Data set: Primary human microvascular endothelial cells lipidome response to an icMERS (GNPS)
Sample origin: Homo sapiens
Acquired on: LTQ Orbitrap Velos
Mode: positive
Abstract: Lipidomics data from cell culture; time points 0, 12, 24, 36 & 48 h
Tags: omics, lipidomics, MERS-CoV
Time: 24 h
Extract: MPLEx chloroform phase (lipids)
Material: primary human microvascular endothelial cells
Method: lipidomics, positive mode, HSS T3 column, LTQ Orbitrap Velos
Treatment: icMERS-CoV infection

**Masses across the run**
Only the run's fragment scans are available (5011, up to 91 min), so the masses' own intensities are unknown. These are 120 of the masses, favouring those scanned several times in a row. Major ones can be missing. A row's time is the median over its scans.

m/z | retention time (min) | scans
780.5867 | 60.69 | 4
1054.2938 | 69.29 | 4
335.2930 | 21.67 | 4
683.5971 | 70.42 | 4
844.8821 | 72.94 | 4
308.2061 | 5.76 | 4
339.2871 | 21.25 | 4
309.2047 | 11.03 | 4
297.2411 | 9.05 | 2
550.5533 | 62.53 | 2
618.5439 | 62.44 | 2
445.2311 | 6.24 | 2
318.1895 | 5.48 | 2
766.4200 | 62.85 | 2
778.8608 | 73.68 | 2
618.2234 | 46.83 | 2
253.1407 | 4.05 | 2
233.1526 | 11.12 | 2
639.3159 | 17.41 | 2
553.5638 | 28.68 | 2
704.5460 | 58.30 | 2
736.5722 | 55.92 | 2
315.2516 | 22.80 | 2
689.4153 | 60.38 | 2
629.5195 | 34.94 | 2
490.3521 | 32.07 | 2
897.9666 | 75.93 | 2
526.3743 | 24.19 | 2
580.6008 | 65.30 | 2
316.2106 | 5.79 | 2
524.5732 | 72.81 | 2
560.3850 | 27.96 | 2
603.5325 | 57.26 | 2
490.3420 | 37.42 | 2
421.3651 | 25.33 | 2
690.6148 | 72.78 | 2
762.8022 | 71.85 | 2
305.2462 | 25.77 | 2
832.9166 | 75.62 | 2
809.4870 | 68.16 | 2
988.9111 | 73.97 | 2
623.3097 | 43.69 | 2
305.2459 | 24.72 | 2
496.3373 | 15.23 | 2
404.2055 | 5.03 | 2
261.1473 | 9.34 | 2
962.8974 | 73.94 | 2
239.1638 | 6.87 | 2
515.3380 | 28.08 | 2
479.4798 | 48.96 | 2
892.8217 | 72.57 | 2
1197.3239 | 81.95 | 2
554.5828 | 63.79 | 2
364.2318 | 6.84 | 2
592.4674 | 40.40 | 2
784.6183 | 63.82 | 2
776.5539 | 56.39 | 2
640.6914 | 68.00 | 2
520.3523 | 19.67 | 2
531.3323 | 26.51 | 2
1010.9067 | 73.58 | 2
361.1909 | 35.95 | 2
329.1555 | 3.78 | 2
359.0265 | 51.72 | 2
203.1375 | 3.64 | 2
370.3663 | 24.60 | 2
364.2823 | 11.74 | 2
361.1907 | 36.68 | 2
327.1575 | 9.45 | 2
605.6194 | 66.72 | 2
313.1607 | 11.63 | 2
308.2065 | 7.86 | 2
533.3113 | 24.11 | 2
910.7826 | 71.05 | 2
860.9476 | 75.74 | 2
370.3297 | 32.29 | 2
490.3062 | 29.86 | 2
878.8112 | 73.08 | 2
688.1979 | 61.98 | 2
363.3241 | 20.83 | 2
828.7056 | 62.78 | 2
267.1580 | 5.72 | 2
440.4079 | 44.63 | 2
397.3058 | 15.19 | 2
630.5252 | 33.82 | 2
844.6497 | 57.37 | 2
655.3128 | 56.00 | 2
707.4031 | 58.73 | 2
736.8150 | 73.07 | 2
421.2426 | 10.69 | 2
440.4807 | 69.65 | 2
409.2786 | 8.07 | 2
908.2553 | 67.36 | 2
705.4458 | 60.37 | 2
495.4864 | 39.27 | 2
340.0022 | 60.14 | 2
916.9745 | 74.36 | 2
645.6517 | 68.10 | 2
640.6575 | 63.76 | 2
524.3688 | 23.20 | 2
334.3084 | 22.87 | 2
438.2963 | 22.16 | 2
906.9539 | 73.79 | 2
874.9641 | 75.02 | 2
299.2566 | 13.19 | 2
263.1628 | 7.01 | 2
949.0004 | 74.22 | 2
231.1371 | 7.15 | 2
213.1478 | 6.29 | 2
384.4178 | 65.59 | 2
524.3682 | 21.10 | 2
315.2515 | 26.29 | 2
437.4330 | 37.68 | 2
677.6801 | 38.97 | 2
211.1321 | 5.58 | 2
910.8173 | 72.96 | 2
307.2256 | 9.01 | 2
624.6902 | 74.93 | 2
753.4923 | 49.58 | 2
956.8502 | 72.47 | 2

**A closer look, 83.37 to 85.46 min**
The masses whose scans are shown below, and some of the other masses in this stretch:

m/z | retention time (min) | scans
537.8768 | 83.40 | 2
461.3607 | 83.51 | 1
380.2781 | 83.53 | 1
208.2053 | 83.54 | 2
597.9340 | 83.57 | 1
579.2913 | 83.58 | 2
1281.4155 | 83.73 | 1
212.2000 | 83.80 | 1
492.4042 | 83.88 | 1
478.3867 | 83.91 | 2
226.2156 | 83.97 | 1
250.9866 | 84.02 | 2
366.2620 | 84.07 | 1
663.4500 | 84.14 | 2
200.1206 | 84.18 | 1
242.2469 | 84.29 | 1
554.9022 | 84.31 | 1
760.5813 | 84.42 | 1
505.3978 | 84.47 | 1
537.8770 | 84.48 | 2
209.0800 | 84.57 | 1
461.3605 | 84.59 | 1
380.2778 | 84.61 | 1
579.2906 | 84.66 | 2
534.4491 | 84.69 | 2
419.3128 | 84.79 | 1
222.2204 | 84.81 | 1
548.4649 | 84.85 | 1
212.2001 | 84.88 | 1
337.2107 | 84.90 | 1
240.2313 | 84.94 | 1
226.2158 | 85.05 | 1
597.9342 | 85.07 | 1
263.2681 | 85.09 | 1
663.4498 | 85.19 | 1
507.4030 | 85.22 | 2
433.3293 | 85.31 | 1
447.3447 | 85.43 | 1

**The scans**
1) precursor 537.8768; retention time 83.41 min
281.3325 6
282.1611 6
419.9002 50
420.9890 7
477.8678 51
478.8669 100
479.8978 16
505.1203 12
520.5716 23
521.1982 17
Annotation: Reads as inorganic or metal-containing ion. A better scan would help confirm this.

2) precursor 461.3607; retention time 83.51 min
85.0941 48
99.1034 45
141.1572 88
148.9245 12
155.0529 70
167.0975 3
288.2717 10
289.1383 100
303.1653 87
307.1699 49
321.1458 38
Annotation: Best ion formula, uncertain: C29H49O4+. A better scan would help confirm this. Some main peaks are unassigned, so the spectrum may be mixed.

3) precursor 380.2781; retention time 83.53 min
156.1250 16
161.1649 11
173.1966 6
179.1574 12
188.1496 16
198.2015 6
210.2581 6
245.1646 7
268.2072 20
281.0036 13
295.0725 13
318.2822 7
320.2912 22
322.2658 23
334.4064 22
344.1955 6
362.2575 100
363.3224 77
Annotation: Best ion formula, uncertain: C22H38NO4+. A better scan would help confirm this.

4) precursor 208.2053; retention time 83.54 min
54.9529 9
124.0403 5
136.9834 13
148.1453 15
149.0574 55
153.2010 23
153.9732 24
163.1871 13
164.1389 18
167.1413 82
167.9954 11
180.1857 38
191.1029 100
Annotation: Best ion formula, uncertain: C14H26N+. Some main peaks are unassigned, so the spectrum may be mixed.

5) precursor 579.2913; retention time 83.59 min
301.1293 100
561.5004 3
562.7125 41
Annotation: Best ion formula, uncertain: C32H44NaO8+. A better scan would help confirm this.

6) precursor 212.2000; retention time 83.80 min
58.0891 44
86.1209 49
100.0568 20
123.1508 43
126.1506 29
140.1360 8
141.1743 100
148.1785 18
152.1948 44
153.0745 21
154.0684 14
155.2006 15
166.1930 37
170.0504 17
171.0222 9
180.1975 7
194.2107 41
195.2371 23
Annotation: Best ion formula, uncertain: C13H26NO+. Some main peaks are unassigned, so the spectrum may be mixed.

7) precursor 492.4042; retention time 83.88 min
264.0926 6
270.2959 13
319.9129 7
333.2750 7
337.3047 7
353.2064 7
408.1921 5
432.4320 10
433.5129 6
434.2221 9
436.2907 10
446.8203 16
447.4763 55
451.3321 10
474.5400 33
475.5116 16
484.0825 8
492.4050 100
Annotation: Best ion formula, uncertain: C30H54NO4+. A better scan would help confirm this. Some main peaks are unassigned, so the spectrum may be mixed.

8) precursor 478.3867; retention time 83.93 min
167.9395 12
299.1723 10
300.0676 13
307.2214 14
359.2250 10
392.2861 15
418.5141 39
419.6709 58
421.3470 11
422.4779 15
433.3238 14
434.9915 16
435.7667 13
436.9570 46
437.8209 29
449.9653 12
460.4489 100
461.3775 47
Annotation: Best ion formula, uncertain: C29H52NO4+.

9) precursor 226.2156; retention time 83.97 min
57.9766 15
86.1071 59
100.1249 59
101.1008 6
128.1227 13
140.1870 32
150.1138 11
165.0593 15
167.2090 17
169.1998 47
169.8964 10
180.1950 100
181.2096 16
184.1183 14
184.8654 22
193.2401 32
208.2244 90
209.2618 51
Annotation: Best ion formula, uncertain: C14H28NO+. Another ion of the same compound would help confirm this. Some main peaks are unassigned, so the spectrum may be mixed.

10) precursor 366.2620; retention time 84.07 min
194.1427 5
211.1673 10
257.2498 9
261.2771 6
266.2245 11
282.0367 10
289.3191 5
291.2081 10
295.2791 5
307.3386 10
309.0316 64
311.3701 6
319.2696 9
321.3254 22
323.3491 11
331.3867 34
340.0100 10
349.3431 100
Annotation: Best ion formula, uncertain: C21H36NO4+. A better scan would help confirm this. Some main peaks are unassigned, so the spectrum may be mixed.

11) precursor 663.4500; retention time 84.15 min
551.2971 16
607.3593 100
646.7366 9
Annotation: Composition C42H64O4P+; not identified further. A better scan would help confirm this. Some main peaks are unassigned, so the spectrum may be mixed.

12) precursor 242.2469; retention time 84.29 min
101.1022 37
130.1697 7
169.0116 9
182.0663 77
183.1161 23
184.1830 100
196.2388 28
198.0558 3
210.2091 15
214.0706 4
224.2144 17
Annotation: Best ion formula, uncertain: C15H32NO+. A better scan would help confirm this. Some main peaks are unassigned, so the spectrum may be mixed.

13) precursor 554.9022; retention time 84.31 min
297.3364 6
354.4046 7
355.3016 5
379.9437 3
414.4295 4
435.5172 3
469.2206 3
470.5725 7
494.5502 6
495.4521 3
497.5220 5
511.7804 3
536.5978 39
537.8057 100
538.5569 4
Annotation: Reads as inorganic or metal-containing ion.

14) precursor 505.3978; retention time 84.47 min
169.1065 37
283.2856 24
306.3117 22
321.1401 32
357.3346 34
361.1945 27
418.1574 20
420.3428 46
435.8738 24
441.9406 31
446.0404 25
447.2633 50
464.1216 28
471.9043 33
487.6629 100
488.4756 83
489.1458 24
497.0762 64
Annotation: Best ion formula, uncertain: C30H53N2O4+. A better scan would help confirm this.

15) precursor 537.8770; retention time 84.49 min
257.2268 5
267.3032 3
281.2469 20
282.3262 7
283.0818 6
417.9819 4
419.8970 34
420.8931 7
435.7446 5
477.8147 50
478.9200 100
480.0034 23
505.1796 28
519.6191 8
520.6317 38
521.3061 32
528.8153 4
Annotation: Reads as inorganic or metal-containing ion. A better scan would help confirm this.

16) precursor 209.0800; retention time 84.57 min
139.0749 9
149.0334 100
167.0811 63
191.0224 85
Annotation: Best ion formula, uncertain: C11H13O4+. Some main peaks are unassigned, so the spectrum may be mixed.

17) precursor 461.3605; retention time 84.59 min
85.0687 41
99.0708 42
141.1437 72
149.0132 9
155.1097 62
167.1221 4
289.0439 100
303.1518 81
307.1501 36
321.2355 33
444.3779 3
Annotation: Best ion formula, uncertain: C29H49O4+. Another ion of the same compound would help confirm this. Some main peaks are unassigned, so the spectrum may be mixed.

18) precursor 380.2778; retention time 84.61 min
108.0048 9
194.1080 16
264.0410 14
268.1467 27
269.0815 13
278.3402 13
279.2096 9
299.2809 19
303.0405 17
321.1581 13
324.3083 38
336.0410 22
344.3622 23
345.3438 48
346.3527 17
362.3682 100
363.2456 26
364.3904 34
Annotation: Best ion formula, uncertain: C22H38NO4+. Some main peaks are unassigned, so the spectrum may be mixed.

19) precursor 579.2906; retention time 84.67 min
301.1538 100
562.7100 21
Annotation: Best ion formula, uncertain: C32H44NaO8+. A better scan would help confirm this.

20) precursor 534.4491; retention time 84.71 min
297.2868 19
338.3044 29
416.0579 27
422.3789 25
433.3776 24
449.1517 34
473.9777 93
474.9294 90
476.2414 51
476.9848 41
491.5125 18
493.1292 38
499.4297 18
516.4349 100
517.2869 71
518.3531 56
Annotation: Best ion formula, uncertain: C33H60NO4+.

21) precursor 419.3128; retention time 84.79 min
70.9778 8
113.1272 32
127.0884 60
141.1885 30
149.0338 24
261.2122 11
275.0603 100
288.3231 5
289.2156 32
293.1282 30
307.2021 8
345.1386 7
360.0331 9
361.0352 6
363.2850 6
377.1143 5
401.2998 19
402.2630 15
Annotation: Best ion formula, uncertain: C26H43O4+. A better scan would help confirm this. Some main peaks are unassigned, so the spectrum may be mixed.

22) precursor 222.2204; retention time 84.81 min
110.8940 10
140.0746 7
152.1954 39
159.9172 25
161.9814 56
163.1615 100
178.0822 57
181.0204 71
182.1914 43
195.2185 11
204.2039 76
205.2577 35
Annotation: Best ion formula, uncertain: C15H28N+. Another ion of the same compound would help confirm this. Some main peaks are unassigned, so the spectrum may be mixed.

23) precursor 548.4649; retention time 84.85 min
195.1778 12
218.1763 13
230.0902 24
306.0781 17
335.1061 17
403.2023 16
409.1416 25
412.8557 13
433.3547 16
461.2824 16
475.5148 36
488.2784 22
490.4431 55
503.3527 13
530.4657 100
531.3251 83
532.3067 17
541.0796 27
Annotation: Best ion formula, uncertain: C34H62NO4+. A better scan would help confirm this.

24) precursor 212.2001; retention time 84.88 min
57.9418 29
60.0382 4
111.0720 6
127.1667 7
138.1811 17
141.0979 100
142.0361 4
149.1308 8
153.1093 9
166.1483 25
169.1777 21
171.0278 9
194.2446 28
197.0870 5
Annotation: Best ion formula, uncertain: C13H26NO+. A better scan would help confirm this. Some main peaks are unassigned, so the spectrum may be mixed.

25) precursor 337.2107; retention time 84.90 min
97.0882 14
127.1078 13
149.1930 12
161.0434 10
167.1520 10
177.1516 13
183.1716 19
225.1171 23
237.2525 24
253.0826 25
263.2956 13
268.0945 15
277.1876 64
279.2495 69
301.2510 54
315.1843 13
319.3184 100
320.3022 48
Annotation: Best ion formula, uncertain: C18H29N2O4+. Some main peaks are unassigned, so the spectrum may be mixed.

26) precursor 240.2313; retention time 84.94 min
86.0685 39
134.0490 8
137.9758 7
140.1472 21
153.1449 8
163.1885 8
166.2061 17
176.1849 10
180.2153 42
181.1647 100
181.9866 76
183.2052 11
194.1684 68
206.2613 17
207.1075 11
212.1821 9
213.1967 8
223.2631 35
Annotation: Best ion formula, uncertain: C15H30NO+. A better scan would help confirm this.

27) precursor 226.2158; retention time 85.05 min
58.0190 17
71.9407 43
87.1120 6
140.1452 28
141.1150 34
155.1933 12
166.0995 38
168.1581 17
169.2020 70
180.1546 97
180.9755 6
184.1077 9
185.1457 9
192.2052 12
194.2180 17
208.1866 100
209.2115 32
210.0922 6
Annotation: Best ion formula, uncertain: C14H28NO+. Another ion of the same compound would help confirm this. Some main peaks are unassigned, so the spectrum may be mixed.

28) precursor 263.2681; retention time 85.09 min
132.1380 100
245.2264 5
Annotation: Best ion formula, uncertain: C14H35N2O2+. A better scan would help confirm this.
Peak assignments:
  132.1380: C7H18NO+

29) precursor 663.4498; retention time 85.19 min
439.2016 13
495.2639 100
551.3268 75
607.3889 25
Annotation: [M+H]+ of C42H63O4P; probably Tris(2,4-di-tert-butylphenyl)phosphate, CC(C)(C)c1ccc(OP(=O)(Oc2ccc(C(C)(C)C)cc2C(C)(C)C)Oc2ccc(C(C)(C)C)cc2C(C)(C)C)c(C(C)(C)C)c1 or a near isomer. Likely class: Organic phosphoric acids and derivatives.
Peak assignments:
  439.2016: C26H32O4P+
  495.2639: C30H40O4P+
  551.3268: C34H48O4P+
  607.3889: C38H56O4P+ (C4H8 lost)
Possible structures for C42H63O4P [M+H]+ (probability):
  Tris(2,4-di-tert-butylphenyl)phosphate, CC(C)(C)c1ccc(OP(=O)(Oc2ccc(C(C)(C)C)cc2C(C)(C)C)Oc2ccc(C(C)(C)C)cc2C(C)(C)C)c(C(C)(C)C)c1 (0.43)
  tris(3,5-ditert-butylphenyl) phosphate, CC(C)(C)c1cc(OP(=O)(Oc2cc(C(C)(C)C)cc(C(C)(C)C)c2)Oc2cc(C(C)(C)C)cc(C(C)(C)C)c2)cc(C(C)(C)C)c1 (0.04)
  other (0.53)

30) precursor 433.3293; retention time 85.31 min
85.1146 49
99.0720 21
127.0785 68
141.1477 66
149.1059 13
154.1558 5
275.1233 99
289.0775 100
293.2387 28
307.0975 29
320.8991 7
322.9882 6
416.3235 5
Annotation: Best ion formula, uncertain: C27H45O4+. A better scan would help confirm this. Some main peaks are unassigned, so the spectrum may be mixed.

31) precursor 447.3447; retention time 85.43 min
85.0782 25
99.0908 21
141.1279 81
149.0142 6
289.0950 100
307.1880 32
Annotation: Best ion formula, uncertain: C28H47O4+. Some main peaks are unassigned, so the spectrum may be mixed.

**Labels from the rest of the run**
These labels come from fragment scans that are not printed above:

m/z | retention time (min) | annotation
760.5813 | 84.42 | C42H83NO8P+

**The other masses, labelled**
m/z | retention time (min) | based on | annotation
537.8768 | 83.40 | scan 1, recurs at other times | probably an inorganic or metal-containing ion (perhaps background, or a peak's tail)
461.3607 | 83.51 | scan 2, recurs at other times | tentatively C29H49O4+ (the spectrum may be mixed) (perhaps background, or a peak's tail)
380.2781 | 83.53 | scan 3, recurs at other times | tentatively C22H38NO4+ (perhaps background, or a peak's tail)
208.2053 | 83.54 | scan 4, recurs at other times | tentatively C14H26N+ (the spectrum may be mixed) (perhaps background, or a peak's tail)
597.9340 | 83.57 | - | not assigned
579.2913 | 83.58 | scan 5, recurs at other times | tentatively C32H44NaO8+ (perhaps background, or a peak's tail)
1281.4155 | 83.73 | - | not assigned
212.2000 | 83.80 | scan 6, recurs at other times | tentatively C13H26NO+ (the spectrum may be mixed) (perhaps background, or a peak's tail)
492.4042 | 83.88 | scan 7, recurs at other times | tentatively C30H54NO4+ (the spectrum may be mixed) (perhaps background, or a peak's tail)
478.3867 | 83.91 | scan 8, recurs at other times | tentatively C29H52NO4+ (perhaps background, or a peak's tail)
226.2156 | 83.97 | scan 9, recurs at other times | tentatively C14H28NO+ (the spectrum may be mixed) (perhaps background, or a peak's tail)
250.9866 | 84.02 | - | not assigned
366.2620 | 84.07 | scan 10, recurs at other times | tentatively C21H36NO4+ (the spectrum may be mixed) (perhaps background, or a peak's tail)
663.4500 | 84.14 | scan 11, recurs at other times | probably C42H64O4P+ (the spectrum may be mixed) (perhaps background, or a peak's tail)
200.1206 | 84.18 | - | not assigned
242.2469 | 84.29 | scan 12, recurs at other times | tentatively C15H32NO+ (the spectrum may be mixed) (perhaps background, or a peak's tail)
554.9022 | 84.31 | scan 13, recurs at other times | probably an inorganic or metal-containing ion (perhaps background, or a peak's tail)
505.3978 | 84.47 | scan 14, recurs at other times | tentatively C30H53N2O4+ (perhaps background, or a peak's tail)
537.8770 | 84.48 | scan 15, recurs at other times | probably an inorganic or metal-containing ion (perhaps background, or a peak's tail)
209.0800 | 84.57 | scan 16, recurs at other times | tentatively C11H13O4+ (the spectrum may be mixed) (perhaps background, or a peak's tail)
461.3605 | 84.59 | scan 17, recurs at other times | tentatively C29H49O4+ (the spectrum may be mixed) (perhaps background, or a peak's tail)
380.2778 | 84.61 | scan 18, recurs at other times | tentatively C22H38NO4+ (the spectrum may be mixed) (perhaps background, or a peak's tail)
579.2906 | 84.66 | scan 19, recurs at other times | tentatively C32H44NaO8+ (perhaps background, or a peak's tail)
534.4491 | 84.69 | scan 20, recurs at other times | tentatively C33H60NO4+ (perhaps background, or a peak's tail)
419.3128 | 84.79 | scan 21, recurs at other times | tentatively C26H43O4+ (the spectrum may be mixed) (perhaps background, or a peak's tail)
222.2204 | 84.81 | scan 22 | tentatively C15H28N+ (the spectrum may be mixed)
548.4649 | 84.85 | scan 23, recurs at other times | tentatively C34H62NO4+ (perhaps background, or a peak's tail)
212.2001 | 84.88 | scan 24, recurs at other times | tentatively C13H26NO+ (the spectrum may be mixed) (perhaps background, or a peak's tail)
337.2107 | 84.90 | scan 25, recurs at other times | tentatively C18H29N2O4+ (the spectrum may be mixed) (perhaps background, or a peak's tail)
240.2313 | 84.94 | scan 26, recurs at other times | tentatively C15H30NO+ (perhaps background, or a peak's tail)
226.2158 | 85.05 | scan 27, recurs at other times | tentatively C14H28NO+ (the spectrum may be mixed) (perhaps background, or a peak's tail)
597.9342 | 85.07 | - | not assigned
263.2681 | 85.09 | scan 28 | tentatively C14H35N2O2+
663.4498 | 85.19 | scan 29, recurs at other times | likely Tris(2,4-di-tert-butylphenyl)phosphate or an isomer, C42H63O4P [M+H]+, usually a lab contaminant (perhaps background, or a peak's tail)
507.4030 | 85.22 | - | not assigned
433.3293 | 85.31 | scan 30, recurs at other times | tentatively C27H45O4+ (the spectrum may be mixed) (perhaps background, or a peak's tail)
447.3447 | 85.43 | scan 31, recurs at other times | tentatively C28H47O4+ (the spectrum may be mixed) (perhaps background, or a peak's tail)